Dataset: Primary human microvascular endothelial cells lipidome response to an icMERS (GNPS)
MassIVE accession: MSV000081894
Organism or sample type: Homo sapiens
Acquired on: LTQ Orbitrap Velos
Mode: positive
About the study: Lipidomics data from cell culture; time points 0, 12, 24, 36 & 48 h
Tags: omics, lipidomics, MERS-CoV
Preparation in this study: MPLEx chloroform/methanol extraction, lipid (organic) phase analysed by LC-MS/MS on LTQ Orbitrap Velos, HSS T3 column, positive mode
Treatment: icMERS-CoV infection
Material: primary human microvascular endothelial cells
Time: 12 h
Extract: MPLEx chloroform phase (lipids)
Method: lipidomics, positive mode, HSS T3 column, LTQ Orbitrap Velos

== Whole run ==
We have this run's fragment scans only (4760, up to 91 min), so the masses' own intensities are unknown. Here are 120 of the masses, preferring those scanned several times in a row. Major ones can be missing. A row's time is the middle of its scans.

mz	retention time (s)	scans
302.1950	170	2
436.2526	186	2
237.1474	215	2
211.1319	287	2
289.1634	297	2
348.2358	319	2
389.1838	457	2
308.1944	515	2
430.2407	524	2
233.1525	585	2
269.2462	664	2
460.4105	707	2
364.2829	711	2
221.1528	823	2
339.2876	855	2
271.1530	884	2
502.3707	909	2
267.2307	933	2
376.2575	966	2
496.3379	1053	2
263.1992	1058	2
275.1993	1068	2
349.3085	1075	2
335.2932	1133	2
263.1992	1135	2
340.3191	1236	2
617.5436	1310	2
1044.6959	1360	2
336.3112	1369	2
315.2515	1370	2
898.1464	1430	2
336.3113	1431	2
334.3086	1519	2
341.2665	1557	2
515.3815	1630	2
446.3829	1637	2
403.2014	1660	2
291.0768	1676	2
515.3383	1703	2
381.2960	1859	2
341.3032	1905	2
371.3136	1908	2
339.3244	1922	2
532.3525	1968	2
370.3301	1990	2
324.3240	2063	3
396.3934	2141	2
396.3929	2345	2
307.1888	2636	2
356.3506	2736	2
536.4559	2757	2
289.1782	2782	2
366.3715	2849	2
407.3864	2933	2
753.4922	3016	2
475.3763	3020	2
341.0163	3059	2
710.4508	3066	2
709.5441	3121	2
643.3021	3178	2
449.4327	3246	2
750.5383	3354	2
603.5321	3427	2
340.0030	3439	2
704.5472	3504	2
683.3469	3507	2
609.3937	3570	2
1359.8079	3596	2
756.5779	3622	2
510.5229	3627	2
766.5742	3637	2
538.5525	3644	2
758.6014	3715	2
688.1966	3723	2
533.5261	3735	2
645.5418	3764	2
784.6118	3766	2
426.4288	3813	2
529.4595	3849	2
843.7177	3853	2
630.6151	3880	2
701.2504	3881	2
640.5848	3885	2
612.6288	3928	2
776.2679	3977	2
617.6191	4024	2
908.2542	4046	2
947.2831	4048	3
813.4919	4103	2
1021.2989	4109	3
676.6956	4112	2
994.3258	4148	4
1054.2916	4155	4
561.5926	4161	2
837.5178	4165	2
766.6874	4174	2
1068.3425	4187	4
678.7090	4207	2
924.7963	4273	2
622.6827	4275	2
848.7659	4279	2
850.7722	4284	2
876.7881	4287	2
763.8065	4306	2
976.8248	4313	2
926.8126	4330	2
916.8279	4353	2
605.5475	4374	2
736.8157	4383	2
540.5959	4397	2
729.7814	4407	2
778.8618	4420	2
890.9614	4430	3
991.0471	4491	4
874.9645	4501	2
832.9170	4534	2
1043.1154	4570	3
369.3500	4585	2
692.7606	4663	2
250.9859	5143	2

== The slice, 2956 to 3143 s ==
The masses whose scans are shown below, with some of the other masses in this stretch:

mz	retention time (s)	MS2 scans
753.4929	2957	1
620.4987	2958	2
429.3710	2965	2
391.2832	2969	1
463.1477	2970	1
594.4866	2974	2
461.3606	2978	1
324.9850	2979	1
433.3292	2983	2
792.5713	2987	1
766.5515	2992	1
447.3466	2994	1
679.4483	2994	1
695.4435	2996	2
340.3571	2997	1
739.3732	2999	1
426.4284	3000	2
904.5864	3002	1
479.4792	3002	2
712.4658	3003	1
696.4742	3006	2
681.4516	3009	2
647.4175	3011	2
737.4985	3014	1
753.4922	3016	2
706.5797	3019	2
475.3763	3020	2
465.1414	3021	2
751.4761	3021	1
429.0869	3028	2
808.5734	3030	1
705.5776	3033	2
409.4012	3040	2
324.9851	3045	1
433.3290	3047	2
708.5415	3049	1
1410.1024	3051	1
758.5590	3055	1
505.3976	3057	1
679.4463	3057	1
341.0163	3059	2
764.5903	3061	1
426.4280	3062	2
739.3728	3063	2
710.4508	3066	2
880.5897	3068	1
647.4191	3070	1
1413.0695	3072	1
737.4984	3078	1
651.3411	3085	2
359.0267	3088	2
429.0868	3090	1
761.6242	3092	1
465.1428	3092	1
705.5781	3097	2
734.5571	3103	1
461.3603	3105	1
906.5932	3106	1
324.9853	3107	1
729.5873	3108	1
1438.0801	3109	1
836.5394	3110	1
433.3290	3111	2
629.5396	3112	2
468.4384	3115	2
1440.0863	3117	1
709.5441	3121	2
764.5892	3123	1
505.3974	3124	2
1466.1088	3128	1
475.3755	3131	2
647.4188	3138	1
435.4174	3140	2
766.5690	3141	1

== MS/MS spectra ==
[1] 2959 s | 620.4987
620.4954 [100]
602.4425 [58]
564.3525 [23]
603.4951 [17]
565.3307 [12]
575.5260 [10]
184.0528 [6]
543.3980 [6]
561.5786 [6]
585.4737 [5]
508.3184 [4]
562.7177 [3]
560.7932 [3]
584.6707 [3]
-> Composition C34H71NO6P+; not identified further. A better scan would help confirm this.

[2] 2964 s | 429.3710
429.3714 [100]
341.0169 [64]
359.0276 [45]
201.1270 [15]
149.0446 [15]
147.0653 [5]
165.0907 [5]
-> Likely siloxane background ion.

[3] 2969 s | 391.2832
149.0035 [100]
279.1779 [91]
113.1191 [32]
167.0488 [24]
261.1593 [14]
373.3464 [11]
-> Ion formula probably C24H39O4+. A better scan would help confirm this. Much of the strong signal is not assigned to this ion.

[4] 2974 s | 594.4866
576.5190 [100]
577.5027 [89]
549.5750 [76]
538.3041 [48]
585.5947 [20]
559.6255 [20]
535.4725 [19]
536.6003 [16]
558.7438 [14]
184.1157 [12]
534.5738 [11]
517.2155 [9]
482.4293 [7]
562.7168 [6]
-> Composition C32H69NO6P+; not identified further. A better scan would help confirm this. Much of the strong signal is not assigned to this ion.

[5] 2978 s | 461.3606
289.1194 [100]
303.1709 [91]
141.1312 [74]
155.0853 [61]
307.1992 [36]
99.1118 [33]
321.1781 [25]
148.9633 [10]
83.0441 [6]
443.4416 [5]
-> Ion formula probably C29H49O4+. A better scan would help confirm this. Much of the strong signal is not assigned to this ion.

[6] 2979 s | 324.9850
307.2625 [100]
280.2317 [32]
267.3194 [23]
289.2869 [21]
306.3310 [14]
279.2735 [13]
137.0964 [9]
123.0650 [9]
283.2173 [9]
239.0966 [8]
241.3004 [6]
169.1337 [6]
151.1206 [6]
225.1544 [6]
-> No annotation.

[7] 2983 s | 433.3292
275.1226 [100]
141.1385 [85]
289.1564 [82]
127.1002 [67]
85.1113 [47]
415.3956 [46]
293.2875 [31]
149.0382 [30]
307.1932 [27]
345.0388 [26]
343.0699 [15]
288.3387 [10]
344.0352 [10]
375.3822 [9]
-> Ion formula probably C27H45O4+. A better scan would help confirm this.

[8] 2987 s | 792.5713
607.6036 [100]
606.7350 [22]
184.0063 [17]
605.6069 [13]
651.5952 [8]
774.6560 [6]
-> Ion formula probably C42H83NO10P+.

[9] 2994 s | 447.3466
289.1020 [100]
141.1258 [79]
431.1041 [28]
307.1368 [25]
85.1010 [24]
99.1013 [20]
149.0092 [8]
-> Ion formula probably C28H47O4+. A better scan would help confirm this. Much of the strong signal is not assigned to this ion.

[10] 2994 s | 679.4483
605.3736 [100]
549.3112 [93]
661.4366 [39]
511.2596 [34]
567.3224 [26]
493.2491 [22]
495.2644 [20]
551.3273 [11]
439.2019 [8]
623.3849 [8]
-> Tentative formulas, best first: C49H59O2+, score 0.48. Mass differences fit H2O to 661.4366.

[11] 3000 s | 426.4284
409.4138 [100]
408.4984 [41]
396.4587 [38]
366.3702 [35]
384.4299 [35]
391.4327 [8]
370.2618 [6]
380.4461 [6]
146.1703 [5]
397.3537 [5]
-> Ion formula probably C27H56NO2+. Much of the strong signal is not assigned to this ion.

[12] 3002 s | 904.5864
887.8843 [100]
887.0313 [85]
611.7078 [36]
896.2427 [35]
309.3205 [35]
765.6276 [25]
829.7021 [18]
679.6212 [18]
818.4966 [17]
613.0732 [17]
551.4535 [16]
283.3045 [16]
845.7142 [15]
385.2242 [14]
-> Ion formula probably C47H87NO13P+. Much of the strong signal is not assigned to this ion.

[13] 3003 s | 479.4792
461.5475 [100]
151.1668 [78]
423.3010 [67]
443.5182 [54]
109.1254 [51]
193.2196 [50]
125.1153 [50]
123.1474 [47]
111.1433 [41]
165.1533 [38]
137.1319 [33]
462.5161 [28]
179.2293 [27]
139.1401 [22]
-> Ion formula probably C32H63O2+. A better scan would help confirm this. Much of the strong signal is not assigned to this ion.

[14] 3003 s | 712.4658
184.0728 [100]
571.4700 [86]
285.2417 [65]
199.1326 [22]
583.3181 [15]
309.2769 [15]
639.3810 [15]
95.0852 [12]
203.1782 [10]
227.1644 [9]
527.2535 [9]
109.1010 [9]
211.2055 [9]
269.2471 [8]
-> Tentative formulas, best first: C42H67NO6P+, score 0.09. Small ions: 109.1010 C8H13+, 95.0852 C7H11+.

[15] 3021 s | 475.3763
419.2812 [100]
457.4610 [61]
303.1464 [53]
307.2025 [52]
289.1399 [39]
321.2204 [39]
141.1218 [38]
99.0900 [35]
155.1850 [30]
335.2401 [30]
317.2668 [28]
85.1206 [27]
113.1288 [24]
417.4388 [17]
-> Ion formula probably C30H51O4+. A better scan would help confirm this. Much of the strong signal is not assigned to this ion.

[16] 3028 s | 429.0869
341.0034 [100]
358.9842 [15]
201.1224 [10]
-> Likely siloxane background ion. A better scan would help confirm this.

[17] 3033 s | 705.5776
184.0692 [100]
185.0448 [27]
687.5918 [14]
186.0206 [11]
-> Ion formula probably C40H82O7P+. A better scan would help confirm this.

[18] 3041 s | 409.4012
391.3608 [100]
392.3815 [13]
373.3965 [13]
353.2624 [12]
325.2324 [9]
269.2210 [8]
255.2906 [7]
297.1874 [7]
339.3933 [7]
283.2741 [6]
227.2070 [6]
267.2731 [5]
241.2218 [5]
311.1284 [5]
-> Composition C27H53O2+; not identified further. A better scan would help confirm this. Much of the strong signal is not assigned to this ion.

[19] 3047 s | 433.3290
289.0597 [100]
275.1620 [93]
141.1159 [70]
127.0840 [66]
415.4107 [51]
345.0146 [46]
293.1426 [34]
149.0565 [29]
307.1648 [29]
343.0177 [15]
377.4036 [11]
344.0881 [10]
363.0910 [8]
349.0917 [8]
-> Ion formula probably C27H45O4+. Much of the strong signal is not assigned to this ion.

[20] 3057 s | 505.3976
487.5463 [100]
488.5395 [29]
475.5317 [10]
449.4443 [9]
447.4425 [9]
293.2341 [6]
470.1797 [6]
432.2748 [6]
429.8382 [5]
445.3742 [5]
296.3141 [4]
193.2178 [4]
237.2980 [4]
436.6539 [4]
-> Ion formula probably C30H53N2O4+. A better scan would help confirm this.

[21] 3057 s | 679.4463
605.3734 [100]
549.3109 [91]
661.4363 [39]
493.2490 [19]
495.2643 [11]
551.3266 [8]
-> Tentative formulas, best first: C49H59O2+, score 0.39; C42H64O5P+, score 0.27; C32H63N4O11+, score 0.10. Mass differences fit H2O to 661.4363.

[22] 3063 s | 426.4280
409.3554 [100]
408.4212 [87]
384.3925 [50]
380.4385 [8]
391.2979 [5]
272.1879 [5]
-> Ion formula probably C27H56NO2+.

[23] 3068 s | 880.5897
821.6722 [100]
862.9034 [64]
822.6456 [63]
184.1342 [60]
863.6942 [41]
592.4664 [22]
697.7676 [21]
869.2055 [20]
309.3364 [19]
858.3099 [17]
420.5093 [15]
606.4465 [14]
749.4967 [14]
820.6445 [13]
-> Ion formula probably C45H87NO13P+. A better scan would help confirm this. Much of the strong signal is not assigned to this ion.

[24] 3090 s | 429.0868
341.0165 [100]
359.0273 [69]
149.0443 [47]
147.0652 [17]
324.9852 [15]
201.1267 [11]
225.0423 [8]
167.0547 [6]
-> Likely siloxane background ion.

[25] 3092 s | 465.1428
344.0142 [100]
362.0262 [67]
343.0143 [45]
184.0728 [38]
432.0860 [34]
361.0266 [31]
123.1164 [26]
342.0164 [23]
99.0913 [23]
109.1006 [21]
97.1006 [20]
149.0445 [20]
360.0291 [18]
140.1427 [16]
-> Small ions: 140.1427 C9H18N+, 123.1164 C9H15+, 109.1006 C8H13+, 99.0913 C5H11N2+, 97.1006 C7H13+.

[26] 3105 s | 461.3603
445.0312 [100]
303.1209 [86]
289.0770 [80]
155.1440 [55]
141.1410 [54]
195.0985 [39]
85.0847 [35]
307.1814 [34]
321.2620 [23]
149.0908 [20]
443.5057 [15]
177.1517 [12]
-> Ion formula probably C29H49O4+. A better scan would help confirm this. Much of the strong signal is not assigned to this ion.

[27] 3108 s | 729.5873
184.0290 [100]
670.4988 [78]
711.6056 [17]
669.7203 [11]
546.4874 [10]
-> Tentative formulas, best first: C41H82N2O6P+, score 0.16.

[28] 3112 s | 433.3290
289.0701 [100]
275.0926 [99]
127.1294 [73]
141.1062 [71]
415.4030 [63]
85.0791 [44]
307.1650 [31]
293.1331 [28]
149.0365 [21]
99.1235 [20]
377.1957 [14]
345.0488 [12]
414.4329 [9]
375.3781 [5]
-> Composition C27H45O4+; not identified further. A better scan would help confirm this. Much of the strong signal is not assigned to this ion.

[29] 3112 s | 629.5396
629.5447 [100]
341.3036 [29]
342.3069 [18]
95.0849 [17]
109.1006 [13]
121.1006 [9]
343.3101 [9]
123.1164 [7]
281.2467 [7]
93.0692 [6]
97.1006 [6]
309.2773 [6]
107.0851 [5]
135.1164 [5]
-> Small ions: 123.1164 C9H15+, 121.1006 C9H13+, 109.1006 C8H13+, 95.0849 C7H11+, 93.0692 C7H9+.

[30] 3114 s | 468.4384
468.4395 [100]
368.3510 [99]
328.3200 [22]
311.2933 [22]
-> Assigned product ions: 368.3510 C23H46NO2+, 328.3200 C20H42NO2+, 311.2933 C20H39O2+. [M+H]+ of C29H57NO3; probably CCCCCCCCCCCCCCCCCC(=O)OCCN1C(C)(C)CC(O)CC1(C)C or a near isomer. Likely class: Fatty Acyls.

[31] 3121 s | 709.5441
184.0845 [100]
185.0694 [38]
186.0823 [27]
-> Ion formula probably C37H78N2O8P+.

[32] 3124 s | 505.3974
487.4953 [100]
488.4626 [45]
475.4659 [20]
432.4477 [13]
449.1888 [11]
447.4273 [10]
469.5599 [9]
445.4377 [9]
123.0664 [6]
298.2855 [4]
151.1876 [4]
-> Ion formula probably C30H53N2O4+. A better scan would help confirm this.

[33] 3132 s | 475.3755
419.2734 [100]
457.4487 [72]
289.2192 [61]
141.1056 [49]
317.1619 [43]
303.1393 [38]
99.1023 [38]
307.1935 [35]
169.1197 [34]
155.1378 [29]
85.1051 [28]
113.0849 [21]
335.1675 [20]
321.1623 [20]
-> Ion formula probably C30H51O4+. A better scan would help confirm this. Much of the strong signal is not assigned to this ion.

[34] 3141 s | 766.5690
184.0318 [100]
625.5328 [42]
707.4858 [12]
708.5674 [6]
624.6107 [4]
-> Ion formula probably C44H81NO7P+.

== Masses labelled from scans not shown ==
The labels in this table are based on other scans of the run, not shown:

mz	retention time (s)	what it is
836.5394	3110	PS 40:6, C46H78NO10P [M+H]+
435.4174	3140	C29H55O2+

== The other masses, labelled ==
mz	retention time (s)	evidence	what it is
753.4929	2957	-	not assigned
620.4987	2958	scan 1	probably C34H71NO6P+
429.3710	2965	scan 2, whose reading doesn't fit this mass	not assigned
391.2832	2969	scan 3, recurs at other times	tentatively C24H39O4+ (the spectrum may be mixed) (perhaps background, or a peak's tail)
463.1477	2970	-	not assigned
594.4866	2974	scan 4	probably C32H69NO6P+ (the spectrum may be mixed)
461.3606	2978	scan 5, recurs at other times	tentatively C29H49O4+ (the spectrum may be mixed) (perhaps background, or a peak's tail)
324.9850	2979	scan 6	not assigned
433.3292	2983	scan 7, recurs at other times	tentatively C27H45O4+ (perhaps background, or a peak's tail)
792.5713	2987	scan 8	tentatively C42H83NO10P+
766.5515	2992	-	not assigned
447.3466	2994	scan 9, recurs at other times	tentatively C28H47O4+ (the spectrum may be mixed) (perhaps background, or a peak's tail)
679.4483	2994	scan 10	not assigned
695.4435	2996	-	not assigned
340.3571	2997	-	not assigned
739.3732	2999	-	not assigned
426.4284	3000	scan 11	tentatively C27H56NO2+ (the spectrum may be mixed)
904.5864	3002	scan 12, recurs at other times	tentatively C47H87NO13P+ (the spectrum may be mixed) (perhaps background, or a peak's tail)
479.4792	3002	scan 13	tentatively C32H63O2+ (the spectrum may be mixed)
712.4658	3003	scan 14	not assigned
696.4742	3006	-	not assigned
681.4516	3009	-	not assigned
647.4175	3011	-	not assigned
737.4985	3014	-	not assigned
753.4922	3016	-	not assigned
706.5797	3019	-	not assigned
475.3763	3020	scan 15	tentatively C30H51O4+ (the spectrum may be mixed)
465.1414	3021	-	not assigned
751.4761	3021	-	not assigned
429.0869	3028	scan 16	probably a siloxane background ion
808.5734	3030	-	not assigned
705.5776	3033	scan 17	tentatively C40H82O7P+
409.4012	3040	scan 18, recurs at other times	probably C27H53O2+ (the spectrum may be mixed) (perhaps background, or a peak's tail)
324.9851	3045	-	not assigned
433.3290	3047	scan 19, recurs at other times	tentatively C27H45O4+ (the spectrum may be mixed) (perhaps background, or a peak's tail)
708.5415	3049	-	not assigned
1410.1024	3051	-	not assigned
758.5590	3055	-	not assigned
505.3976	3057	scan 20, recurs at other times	tentatively C30H53N2O4+ (perhaps background, or a peak's tail)
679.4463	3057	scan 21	not assigned
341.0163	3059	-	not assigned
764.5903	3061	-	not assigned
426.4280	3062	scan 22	tentatively C27H56NO2+
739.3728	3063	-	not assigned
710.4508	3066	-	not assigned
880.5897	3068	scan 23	tentatively C45H87NO13P+ (the spectrum may be mixed)
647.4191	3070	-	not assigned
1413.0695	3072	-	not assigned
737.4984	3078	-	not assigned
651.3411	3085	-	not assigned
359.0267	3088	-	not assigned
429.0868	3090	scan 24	probably a siloxane background ion
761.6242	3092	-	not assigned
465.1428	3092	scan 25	not assigned
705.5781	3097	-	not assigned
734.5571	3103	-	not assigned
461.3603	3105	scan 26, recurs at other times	tentatively C29H49O4+ (the spectrum may be mixed) (perhaps background, or a peak's tail)
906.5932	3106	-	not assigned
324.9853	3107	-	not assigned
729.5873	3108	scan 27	not assigned
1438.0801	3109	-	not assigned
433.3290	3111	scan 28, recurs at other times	probably C27H45O4+ (the spectrum may be mixed) (perhaps background, or a peak's tail)
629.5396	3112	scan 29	not assigned
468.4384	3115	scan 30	likely CCCCCCCCCCCCCCCCCC(=O)OCCN1C(C)(C)CC(O)CC1(C)C or an isomer, C29H57NO3 [M+H]+, usually a lab contaminant
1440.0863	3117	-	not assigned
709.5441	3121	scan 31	tentatively C37H78N2O8P+
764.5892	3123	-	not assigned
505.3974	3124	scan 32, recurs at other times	tentatively C30H53N2O4+ (perhaps background, or a peak's tail)
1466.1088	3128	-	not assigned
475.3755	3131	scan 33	tentatively C30H51O4+ (the spectrum may be mixed)
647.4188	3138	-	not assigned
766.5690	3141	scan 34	tentatively C44H81NO7P+